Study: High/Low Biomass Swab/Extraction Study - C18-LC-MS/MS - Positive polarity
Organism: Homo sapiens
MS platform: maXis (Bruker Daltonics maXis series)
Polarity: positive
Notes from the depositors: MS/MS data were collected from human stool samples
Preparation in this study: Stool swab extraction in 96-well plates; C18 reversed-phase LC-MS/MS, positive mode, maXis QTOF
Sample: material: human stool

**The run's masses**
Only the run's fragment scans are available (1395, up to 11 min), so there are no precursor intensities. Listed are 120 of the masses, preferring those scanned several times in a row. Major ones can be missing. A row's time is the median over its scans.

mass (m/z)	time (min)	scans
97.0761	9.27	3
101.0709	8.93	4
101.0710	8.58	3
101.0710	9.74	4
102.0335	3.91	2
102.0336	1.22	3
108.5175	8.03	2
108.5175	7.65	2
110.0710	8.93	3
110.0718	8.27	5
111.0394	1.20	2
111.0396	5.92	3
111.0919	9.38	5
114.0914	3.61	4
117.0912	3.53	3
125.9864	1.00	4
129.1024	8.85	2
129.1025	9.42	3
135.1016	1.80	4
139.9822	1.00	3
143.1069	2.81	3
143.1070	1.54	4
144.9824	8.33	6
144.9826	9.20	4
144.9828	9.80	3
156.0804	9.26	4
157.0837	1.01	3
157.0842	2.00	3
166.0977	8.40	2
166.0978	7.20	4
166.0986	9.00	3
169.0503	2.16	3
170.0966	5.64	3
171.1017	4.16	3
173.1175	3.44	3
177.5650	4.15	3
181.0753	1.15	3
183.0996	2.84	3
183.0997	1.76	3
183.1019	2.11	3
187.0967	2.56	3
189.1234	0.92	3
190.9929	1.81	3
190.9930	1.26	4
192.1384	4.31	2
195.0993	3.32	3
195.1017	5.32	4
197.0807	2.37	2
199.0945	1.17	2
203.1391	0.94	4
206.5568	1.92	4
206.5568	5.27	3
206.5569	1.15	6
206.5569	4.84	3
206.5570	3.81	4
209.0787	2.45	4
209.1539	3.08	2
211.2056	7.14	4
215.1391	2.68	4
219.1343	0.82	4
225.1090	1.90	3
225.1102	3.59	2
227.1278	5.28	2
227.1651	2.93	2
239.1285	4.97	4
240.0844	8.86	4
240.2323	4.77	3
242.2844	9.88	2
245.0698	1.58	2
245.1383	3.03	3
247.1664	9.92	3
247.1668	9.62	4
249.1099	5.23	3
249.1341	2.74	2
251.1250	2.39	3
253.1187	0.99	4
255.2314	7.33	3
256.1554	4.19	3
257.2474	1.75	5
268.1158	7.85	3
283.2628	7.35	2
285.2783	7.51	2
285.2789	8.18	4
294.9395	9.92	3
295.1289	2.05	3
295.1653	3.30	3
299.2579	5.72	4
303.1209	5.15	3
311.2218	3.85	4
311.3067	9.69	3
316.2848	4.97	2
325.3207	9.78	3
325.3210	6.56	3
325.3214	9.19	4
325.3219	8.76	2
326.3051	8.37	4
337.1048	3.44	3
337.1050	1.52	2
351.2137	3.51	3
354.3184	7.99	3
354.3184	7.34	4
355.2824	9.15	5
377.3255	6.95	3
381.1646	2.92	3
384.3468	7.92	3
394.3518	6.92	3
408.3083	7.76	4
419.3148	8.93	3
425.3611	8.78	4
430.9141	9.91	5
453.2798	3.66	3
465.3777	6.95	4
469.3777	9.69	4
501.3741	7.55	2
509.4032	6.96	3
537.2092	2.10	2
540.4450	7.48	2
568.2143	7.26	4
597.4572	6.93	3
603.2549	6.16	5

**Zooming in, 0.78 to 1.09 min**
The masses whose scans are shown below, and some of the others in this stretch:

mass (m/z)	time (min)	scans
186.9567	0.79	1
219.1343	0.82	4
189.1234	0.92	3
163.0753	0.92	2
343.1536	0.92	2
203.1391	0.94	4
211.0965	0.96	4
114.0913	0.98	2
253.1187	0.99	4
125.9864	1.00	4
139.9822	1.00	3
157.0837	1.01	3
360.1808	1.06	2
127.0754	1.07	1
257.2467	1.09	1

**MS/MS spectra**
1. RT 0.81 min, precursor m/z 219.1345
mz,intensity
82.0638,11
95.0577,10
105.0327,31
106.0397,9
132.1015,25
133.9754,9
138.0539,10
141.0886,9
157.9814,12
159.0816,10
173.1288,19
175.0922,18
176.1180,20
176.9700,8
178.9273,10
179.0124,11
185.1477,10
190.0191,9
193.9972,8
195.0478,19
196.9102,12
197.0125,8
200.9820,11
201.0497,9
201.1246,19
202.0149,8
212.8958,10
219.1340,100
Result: Best ion formula, uncertain: C9H19N2O4+.

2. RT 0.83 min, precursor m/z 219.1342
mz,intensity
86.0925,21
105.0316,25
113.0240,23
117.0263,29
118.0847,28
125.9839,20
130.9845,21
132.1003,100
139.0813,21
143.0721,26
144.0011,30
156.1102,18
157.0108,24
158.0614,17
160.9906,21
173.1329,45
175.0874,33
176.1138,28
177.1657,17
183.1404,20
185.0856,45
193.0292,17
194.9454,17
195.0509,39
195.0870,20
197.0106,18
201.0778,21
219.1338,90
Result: Best ion formula, uncertain: C9H19N2O4+. Much of the strong signal is not assigned to this ion.

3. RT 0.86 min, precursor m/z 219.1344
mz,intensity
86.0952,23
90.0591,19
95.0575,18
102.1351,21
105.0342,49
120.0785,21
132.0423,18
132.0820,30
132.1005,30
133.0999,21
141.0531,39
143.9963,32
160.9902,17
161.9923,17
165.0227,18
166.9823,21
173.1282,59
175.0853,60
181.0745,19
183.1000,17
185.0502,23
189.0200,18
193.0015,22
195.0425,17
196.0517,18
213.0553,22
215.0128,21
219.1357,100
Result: Best ion formula, uncertain: C9H19N2O4+. This scan alone may not settle the call.

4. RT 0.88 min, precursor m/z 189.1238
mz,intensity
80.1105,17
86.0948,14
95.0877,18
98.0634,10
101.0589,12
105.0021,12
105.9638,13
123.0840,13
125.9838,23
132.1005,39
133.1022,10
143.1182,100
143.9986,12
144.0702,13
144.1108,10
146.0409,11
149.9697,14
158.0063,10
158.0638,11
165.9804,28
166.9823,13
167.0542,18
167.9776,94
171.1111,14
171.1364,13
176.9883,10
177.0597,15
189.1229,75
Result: C8H17N2O3+; most likely C8H16N2O3 as [M+H]+. No structure assigned. Much of the strong signal is not assigned to this ion.

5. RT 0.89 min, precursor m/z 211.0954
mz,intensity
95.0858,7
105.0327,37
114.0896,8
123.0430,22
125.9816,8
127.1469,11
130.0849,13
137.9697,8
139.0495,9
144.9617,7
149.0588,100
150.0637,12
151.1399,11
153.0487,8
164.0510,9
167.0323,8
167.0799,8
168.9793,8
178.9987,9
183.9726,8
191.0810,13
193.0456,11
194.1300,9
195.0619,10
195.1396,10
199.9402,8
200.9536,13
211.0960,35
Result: C11H15O4+; most likely C11H14O4 as [M+H]+. No structure assigned. This scan alone may not settle the call.
Peak assignments:
m/z 95.0858 C7H11+
m/z 105.0327 C7H5O+
m/z 123.0430 C7H7O2+
m/z 149.0588 C9H9O2+
m/z 211.0960 C11H15O4+ precursor

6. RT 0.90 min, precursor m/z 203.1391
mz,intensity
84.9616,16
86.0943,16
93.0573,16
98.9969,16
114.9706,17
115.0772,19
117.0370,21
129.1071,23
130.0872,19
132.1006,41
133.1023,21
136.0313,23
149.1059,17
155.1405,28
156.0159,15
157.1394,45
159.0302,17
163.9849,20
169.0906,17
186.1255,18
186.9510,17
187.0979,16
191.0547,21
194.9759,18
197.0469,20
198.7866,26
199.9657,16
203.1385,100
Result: Best ion formula, uncertain: C9H19N2O3+. This scan alone may not settle the call. Much of the strong signal is not assigned to this ion.

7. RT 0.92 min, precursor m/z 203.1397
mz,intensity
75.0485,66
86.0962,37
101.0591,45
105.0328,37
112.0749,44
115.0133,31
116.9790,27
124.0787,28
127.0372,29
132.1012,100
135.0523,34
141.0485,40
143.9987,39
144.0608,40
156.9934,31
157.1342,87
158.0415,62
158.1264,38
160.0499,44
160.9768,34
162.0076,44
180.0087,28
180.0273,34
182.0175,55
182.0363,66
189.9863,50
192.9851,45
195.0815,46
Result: Losses from the precursor: CH2O2 to 157.1342, C3H9NO2 to 112.0749. Small ions: 86.0962 C5H12N+. Possible markers: 86.0962 (leucine or isoleucine immonium).

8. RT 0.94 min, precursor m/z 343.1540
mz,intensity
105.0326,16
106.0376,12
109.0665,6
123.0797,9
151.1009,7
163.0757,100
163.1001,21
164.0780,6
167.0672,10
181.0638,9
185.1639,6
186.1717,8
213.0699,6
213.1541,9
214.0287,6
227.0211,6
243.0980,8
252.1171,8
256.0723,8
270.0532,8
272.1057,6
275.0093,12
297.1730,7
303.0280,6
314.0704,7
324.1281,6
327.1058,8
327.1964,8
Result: [M+H]+ of C20H22O5; probably Di(propylene glycol) dibenzoate, CC(COCC(C)OC(=O)c1ccccc1)OC(=O)c1ccccc1 or a near isomer.
Chance of each structure for C20H22O5 [M+H]+:
Di(propylene glycol) dibenzoate, CC(COCC(C)OC(=O)c1ccccc1)OC(=O)c1ccccc1 (0.43)
3-(3-benzoyloxypropoxy)propyl benzoate, O=C(OCCCOCCCOC(=O)c1ccccc1)c1ccccc1 (0.06)
2-(2-benzoyloxypropoxy)propyl benzoate, CC(COC(=O)c1ccccc1)OCC(C)OC(=O)c1ccccc1 (0.04)
something else (0.47)
Peak assignments:
m/z 105.0326 C7H5O+
m/z 123.0797 C8H11O+
m/z 163.0757 C10H11O2+
m/z 181.0638 C13H9O+
m/z 213.0699 C17H9+

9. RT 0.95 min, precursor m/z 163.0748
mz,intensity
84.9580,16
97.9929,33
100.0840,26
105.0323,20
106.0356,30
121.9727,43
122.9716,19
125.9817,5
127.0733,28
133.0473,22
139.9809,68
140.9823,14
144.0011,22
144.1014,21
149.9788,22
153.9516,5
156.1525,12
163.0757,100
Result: Best ion formula, uncertain: C10H11O2+. This scan alone may not settle the call. Much of the strong signal is not assigned to this ion.

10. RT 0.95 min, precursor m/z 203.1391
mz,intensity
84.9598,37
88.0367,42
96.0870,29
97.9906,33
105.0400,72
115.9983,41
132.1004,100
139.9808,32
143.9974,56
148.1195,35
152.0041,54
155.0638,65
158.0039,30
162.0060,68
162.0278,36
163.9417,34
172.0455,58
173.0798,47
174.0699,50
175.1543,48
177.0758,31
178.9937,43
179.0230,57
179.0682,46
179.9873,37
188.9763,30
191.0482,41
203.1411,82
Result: Best ion formula, uncertain: C9H19N2O3+. This scan alone may not settle the call. Much of the strong signal is not assigned to this ion.

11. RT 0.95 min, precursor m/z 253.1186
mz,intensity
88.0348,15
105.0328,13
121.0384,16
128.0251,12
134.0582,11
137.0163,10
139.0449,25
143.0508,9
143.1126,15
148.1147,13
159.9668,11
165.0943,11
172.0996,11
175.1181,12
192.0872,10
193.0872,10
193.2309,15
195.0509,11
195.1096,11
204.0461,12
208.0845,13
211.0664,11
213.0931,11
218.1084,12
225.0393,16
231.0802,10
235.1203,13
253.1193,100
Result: Best ion formula, uncertain: C12H17N2O4+. This scan alone may not settle the call.

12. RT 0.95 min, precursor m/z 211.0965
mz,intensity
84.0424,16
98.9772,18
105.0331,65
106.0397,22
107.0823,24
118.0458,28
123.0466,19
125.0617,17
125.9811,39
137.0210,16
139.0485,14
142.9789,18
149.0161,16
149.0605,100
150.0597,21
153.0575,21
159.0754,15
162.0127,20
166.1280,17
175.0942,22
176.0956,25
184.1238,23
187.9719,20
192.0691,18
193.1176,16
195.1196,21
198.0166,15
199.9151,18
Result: Best ion formula, uncertain: C11H15O4+. Much of the strong signal is not assigned to this ion.

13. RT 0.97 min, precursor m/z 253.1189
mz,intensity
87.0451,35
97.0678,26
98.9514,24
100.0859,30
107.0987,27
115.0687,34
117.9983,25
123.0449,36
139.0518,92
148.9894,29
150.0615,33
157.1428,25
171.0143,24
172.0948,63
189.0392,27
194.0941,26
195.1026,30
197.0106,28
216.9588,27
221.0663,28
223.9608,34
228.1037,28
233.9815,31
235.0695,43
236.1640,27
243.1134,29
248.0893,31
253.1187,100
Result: Best ion formula, uncertain: C12H17N2O4+. This scan alone may not settle the call. Much of the strong signal is not assigned to this ion.

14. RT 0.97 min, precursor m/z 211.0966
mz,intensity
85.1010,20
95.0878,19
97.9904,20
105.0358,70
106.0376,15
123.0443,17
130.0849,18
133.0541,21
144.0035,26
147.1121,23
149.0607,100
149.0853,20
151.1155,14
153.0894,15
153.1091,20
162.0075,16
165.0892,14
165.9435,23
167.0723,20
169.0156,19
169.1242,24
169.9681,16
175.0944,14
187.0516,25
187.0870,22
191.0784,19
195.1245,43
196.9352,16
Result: Best ion formula, uncertain: C11H15O4+. Much of the strong signal is not assigned to this ion.

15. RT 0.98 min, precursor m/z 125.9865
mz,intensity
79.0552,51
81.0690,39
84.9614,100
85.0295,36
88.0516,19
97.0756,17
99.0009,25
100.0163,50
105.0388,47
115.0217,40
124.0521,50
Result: No annotation.

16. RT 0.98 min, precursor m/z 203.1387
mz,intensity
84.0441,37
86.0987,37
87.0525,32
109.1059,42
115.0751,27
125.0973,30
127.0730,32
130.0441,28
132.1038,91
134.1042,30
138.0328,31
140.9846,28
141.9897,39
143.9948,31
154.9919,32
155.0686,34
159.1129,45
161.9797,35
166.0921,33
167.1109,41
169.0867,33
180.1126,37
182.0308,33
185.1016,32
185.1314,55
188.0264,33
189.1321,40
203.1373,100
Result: Best ion formula, uncertain: C9H19N2O3+. Much of the strong signal is not assigned to this ion.

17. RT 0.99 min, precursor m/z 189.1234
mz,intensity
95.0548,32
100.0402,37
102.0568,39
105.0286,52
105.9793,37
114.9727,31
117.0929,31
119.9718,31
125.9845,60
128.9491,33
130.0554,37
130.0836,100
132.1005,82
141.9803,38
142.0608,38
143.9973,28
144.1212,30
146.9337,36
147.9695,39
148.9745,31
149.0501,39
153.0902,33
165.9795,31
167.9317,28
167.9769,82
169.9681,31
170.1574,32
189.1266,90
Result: Small ions: 100.0402 C4H6NO2+.

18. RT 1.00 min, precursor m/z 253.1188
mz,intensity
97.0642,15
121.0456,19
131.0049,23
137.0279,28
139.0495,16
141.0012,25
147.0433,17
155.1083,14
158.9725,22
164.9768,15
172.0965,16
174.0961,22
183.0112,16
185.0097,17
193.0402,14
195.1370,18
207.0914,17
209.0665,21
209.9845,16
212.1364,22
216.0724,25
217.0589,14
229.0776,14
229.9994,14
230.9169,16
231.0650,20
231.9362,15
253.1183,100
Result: Best ion formula, uncertain: C12H17N2O4+. This scan alone may not settle the call. Much of the strong signal is not assigned to this ion.

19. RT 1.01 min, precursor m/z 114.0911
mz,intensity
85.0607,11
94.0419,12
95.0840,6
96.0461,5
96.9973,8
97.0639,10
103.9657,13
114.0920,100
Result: Best ion formula, uncertain: C6H12NO+.

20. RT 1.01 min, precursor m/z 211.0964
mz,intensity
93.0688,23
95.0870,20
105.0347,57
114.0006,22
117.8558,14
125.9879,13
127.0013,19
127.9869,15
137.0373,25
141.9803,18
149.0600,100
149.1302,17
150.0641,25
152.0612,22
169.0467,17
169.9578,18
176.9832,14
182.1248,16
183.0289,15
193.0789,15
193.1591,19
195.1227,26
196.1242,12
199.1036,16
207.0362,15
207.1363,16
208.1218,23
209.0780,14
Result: C11H15O4+; most likely C11H14O4 as [M+H]+. No structure assigned. Much of the strong signal is not assigned to this ion.

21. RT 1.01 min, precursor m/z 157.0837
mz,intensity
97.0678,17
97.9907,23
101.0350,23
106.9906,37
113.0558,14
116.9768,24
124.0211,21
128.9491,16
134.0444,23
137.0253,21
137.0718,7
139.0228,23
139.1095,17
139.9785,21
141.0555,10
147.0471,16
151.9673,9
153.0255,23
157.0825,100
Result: The ion is C6H14NaO3+. This ion alone may not settle the call. Much of the strong signal is not assigned to this ion.

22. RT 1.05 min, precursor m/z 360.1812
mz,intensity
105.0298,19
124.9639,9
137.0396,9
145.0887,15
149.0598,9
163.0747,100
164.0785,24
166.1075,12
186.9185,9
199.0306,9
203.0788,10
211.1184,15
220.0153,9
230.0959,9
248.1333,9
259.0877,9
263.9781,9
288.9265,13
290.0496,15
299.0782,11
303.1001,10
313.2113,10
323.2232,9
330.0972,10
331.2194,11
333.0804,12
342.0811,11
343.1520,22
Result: Best ion formula, uncertain: C20H26NO5+.
Chance of each structure for C20H22O5 [M+NH4]+:
Di(propylene glycol) dibenzoate, CC(COCC(C)OC(=O)c1ccccc1)OC(=O)c1ccccc1 (0.13)
something else (0.87)
Peak assignments:
m/z 149.0598 C9H9O2+
m/z 163.0747 C10H11O2+
m/z 166.1075 C6H16NO4+
m/z 230.0959 C17H12N+
m/z 343.1520 C20H23O5+

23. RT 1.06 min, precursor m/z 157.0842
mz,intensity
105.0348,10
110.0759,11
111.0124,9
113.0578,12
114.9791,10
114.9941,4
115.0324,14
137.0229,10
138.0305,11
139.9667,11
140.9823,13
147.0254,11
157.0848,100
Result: The ion is C6H14NaO3+. This ion alone may not settle the call.

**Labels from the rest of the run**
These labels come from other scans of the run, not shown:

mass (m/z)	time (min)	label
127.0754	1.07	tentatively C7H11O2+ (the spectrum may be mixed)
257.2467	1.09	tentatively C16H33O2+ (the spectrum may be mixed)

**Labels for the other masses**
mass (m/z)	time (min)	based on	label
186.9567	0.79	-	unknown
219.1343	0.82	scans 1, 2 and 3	tentatively C9H19N2O4+
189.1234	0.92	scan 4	probably C8H16N2O3 [M+H]+ (the spectrum may be mixed)
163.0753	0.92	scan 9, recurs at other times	tentatively C10H11O2+ (the spectrum may be mixed) (perhaps background, or a peak's tail)
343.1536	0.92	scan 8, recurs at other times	likely Di(propylene glycol) dibenzoate or an isomer, C20H22O5 [M+H]+, usually a lab contaminant (perhaps background, or a peak's tail)
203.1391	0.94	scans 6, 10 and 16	tentatively C9H19N2O3+ (the spectrum may be mixed)
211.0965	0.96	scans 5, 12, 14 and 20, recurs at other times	probably C11H14O4 [M+H]+ (perhaps background, or a peak's tail)
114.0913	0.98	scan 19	tentatively C6H12NO+
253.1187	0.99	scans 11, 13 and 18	tentatively C12H17N2O4+
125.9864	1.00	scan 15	unknown
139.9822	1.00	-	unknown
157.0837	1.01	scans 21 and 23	probably C6H14NaO3+ (the spectrum may be mixed)
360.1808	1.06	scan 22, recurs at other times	tentatively C20H26NO5+ (perhaps background, or a peak's tail)